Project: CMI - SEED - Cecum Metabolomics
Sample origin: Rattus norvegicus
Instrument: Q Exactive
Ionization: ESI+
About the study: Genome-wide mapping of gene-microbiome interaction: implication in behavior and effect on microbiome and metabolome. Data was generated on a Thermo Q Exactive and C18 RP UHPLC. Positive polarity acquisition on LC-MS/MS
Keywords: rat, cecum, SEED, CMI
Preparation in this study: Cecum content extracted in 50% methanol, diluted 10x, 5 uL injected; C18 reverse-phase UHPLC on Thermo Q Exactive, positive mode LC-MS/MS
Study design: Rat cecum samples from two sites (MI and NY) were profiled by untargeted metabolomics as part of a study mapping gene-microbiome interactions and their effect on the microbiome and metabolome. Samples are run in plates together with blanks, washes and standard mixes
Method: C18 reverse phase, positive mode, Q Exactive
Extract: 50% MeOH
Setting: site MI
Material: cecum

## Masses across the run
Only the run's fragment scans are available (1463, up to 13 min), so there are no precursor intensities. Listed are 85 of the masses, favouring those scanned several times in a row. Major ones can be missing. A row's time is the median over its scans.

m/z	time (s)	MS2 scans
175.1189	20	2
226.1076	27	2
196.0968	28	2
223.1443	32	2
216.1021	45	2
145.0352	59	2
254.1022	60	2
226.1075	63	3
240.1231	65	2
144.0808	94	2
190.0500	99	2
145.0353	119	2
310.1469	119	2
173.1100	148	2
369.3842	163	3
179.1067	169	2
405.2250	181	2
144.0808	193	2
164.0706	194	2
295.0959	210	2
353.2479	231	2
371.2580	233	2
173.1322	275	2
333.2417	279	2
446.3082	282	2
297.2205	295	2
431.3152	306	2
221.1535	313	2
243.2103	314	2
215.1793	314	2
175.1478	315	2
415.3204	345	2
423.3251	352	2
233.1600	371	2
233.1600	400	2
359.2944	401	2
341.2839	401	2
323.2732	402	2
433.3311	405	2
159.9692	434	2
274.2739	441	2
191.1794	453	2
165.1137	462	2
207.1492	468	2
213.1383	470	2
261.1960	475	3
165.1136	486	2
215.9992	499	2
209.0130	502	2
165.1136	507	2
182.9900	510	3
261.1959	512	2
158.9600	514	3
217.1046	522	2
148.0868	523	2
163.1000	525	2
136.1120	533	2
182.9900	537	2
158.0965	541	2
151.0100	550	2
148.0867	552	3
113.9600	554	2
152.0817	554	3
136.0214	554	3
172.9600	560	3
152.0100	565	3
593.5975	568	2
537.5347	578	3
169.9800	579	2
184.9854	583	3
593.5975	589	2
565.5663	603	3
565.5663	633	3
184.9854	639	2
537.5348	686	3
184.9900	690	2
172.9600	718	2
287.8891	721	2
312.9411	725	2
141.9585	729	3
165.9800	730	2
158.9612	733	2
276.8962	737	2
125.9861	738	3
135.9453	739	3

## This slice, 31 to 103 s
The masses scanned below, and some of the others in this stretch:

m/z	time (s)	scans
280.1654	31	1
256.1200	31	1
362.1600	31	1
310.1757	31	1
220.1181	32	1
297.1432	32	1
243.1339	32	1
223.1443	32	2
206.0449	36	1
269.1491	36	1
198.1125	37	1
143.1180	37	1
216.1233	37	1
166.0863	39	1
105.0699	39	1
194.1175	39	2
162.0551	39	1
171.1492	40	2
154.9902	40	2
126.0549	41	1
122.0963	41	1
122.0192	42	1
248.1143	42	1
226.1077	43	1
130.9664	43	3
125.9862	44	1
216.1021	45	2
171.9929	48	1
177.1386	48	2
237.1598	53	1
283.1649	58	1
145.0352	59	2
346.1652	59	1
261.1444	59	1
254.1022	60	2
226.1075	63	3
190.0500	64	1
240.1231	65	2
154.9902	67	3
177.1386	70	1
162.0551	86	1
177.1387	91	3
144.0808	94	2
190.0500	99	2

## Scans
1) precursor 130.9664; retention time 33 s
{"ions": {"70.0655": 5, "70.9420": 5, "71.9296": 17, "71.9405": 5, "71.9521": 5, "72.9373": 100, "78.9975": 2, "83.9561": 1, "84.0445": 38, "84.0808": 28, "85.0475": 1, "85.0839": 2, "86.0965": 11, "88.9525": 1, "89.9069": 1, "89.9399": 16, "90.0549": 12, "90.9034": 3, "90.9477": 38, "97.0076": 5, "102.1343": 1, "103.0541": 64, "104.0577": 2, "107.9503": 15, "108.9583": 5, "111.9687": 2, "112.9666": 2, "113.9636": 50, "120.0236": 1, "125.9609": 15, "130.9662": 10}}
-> Reads as iron adduct ion (FeC2H5NO2+). (p = 0.97)

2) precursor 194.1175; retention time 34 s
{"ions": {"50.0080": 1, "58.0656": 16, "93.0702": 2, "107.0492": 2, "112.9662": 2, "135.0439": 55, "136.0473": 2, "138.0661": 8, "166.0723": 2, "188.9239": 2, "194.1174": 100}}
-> Tentatively (4-carboxyphenyl)methyl-trimethylazanium, C[N+](C)(C)Cc1ccc(C(=O)O)cc1 (C11H16NO2, [M]+). (p = 0.56).
Structure candidates for C11H16NO2 [M]+, most likely first: (4-carboxyphenyl)methyl-trimethylazanium, C[N+](C)(C)Cc1ccc(C(=O)O)cc1: 0.56; (3-carboxyphenyl)methyl-trimethylazanium, C[N+](C)(C)Cc1cccc(C(=O)O)c1: 0.06; other: 0.38
Peak assignments: 194.1174 C11H16NO2+ precursor; 135.0439 C8H7O2+ (loss of C3H9N); 58.0656 C3H8N+

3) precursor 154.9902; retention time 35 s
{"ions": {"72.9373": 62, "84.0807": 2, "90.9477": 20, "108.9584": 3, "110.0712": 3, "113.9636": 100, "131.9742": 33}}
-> Likely inorganic or metal-containing ion. (p = 0.80)

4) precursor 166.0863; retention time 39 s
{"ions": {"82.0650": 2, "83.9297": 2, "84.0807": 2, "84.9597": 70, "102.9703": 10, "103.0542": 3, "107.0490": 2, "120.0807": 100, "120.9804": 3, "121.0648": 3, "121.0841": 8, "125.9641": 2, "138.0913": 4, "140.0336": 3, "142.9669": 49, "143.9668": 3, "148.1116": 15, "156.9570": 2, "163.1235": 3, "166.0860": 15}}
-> Likely Phenylalanine, NC(Cc1ccccc1)C(=O)O (C9H11NO2, [M+H]+). Much of the strong signal is not assigned to this ion.

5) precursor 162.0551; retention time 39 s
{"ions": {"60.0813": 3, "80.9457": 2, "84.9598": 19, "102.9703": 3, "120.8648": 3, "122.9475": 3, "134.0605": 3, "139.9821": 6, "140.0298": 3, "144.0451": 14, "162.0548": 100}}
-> Composition C9H8NO2+; not identified further.

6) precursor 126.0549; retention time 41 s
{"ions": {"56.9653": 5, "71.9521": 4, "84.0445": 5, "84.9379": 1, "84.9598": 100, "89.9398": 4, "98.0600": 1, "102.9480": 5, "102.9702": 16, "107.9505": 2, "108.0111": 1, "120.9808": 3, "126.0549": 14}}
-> Composition C6H8NO2+; not identified further. This scan alone may not settle the call. Much of the strong signal is not assigned to this ion.

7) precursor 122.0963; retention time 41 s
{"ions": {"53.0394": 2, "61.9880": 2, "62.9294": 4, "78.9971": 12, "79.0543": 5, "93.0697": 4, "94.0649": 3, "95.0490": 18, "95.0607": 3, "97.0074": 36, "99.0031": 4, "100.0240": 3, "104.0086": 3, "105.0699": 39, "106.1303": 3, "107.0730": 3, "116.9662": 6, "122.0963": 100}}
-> Composition C8H12N+; not identified further.

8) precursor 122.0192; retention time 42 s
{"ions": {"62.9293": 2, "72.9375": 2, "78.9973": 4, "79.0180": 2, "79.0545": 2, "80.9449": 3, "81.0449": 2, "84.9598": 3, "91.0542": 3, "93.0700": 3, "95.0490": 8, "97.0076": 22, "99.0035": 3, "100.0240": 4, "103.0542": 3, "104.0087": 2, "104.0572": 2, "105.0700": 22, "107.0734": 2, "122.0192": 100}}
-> No confident formula. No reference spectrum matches.

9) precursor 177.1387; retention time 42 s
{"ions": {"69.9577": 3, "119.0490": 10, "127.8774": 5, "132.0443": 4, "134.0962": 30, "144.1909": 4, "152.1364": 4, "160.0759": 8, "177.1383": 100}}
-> Likely formula C11H16N2 ([M+H]+, ion C11H17N2+).

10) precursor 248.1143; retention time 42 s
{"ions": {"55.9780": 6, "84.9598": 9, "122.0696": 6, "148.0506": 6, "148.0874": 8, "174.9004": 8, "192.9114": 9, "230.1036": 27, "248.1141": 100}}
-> Likely formula C11H13N5O2 ([M+H]+, ion C11H14N5O2+). This scan alone may not settle the call. (p = 0.71).
Peak assignments: 248.1141 C11H14N5O2+ precursor; 230.1036 C11H12N5O+ (loss of H2O); 148.0874 C8H10N3+; 148.0506 C7H6N3O+

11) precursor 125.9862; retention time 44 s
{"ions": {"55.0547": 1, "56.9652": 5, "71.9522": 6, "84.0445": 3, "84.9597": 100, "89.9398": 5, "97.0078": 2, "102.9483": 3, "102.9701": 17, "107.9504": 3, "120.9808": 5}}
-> Reads as calcium adduct ion (CaC3H4NO2+). (p = 0.65)

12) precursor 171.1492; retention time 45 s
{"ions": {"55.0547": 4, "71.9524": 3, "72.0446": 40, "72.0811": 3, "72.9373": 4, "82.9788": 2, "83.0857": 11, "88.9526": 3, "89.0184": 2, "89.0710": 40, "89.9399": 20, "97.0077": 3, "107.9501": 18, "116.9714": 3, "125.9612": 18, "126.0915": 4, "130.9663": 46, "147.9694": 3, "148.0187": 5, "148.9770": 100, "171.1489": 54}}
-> Ion formula probably C9H19N2O+. Much of the strong signal is not assigned to this ion.

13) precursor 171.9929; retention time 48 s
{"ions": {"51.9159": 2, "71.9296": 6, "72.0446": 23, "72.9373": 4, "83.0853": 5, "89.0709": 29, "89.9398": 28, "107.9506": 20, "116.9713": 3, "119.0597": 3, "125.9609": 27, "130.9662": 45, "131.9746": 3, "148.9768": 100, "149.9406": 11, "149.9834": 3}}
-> Likely inorganic or metal-containing ion. (p = 0.80)

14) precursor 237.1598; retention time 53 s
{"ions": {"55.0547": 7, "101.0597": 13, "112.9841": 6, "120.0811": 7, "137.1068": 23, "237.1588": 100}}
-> Likely formula C13H20N2O2 ([M+H]+, ion C13H21N2O2+). (p = 0.88).
Structure candidates for C13H20N2O2 [M+H]+, most likely first: N-[(3-ethyl-2-pyridinyl)methyl]-4-hydroxypentanamide, CCc1cccnc1CNC(=O)CCC(C)O: 0.07; N-[(3-ethyl-2-pyridinyl)methyl]-5-hydroxypentanamide, CCc1cccnc1CNC(=O)CCCCO: 0.06; other: 0.87
Peak assignments: 237.1588 C13H21N2O2+ precursor; 137.1068 C8H13N2+; 120.0811 C8H10N+; 101.0597 C5H9O2+; 55.0547 C4H7+

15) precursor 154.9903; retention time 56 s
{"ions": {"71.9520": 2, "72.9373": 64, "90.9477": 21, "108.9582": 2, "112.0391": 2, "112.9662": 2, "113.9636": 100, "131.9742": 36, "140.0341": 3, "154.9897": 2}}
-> Likely inorganic or metal-containing ion. (p = 0.80)

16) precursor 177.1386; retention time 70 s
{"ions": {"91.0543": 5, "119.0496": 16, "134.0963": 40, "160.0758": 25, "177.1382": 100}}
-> Likely formula C11H16N2 ([M+H]+, ion C11H17N2+). (p = 0.81).
Structure candidates for C11H16N2 [M+H]+, most likely first: 1-(3-Methylphenyl)piperazine, Cc1cccc(N2CCNCC2)c1: 0.05; Ortho-Methylphenylpiperazine, Cc1ccccc1N1CCNCC1: 0.04; 1-(4-methylphenyl)piperazine, Cc1ccc(N2CCNCC2)cc1: 0.04; other: 0.87
Peak assignments: 177.1382 C11H17N2+ precursor; 134.0963 C9H12N+ (loss of C2H5N); 91.0543 C7H7+ (loss of C4H10N2)

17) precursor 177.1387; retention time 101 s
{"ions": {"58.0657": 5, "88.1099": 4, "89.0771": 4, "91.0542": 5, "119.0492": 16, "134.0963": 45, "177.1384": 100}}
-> Likely formula C11H16N2 ([M+H]+, ion C11H17N2+). (p = 0.87).
Structure candidates for C11H16N2 [M+H]+, most likely first: 1-(3-Methylphenyl)piperazine, Cc1cccc(N2CCNCC2)c1: 0.20; 1-(4-methylphenyl)piperazine, Cc1ccc(N2CCNCC2)cc1: 0.05; Ortho-Methylphenylpiperazine, Cc1ccccc1N1CCNCC1: 0.03; 1-methyl-3-phenylpiperazine, CN1CCNC(c2ccccc2)C1: 0.03; other: 0.69
Peak assignments: 177.1384 C11H17N2+ precursor; 134.0963 C9H12N+ (loss of C2H5N); 91.0542 C7H7+ (loss of C4H10N2); 58.0657 C3H8N+

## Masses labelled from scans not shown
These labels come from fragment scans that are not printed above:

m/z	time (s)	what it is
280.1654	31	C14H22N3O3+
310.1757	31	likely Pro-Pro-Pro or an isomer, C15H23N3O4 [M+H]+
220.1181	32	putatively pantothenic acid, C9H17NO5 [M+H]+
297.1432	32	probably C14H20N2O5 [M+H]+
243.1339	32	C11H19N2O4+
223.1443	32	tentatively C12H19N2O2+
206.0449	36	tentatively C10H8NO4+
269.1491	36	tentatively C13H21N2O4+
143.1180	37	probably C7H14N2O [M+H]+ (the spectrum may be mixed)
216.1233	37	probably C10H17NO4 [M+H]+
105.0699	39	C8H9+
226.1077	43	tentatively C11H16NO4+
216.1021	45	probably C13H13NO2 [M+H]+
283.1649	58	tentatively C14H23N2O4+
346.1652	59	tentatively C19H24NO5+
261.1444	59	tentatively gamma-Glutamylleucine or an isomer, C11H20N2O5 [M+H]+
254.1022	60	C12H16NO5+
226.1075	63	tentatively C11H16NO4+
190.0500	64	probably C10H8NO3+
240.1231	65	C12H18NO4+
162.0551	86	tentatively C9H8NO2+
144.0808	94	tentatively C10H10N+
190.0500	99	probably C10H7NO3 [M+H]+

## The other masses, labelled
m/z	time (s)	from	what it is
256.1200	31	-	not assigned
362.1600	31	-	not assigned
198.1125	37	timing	probably [M+H-H2O]+ of the molecule that gives 216.1233 (C10H17NO4)
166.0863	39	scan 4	likely Phenylalanine, C9H11NO2 [M+H]+ (the spectrum may be mixed)
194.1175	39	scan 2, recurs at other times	tentatively (4-carboxyphenyl)methyl-trimethylazanium, C11H16NO2 [M]+, usually a lab contaminant (perhaps background, or a peak's tail)
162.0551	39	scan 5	probably C9H8NO2+
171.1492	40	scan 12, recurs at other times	tentatively C9H19N2O+ (the spectrum may be mixed) (perhaps background, or a peak's tail)
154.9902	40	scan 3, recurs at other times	probably an inorganic or metal-containing ion (perhaps background, or a peak's tail)
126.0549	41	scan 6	probably C6H8NO2+ (the spectrum may be mixed)
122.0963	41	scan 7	probably C8H12N+
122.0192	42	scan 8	not assigned
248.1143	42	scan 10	probably C11H13N5O2 [M+H]+
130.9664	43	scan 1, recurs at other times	probably an iron adduct ion (perhaps background, or a peak's tail)
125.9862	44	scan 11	probably a calcium adduct ion
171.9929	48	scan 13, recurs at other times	probably an inorganic or metal-containing ion (perhaps background, or a peak's tail)
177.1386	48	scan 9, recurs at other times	probably C11H16N2 [M+H]+ (perhaps background, or a peak's tail)
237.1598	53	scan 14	probably C13H20N2O2 [M+H]+
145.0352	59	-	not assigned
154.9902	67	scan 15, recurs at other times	probably an inorganic or metal-containing ion (perhaps background, or a peak's tail)
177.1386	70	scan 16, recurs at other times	probably C11H16N2 [M+H]+ (perhaps background, or a peak's tail)
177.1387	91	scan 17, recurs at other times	probably C11H16N2 [M+H]+ (perhaps background, or a peak's tail)

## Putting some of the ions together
- At 37 s, 2 masses probably come from one molecule, C10H17NO4: 216.1233 [M+H]+ and 198.1125 [M+H-H2O]+.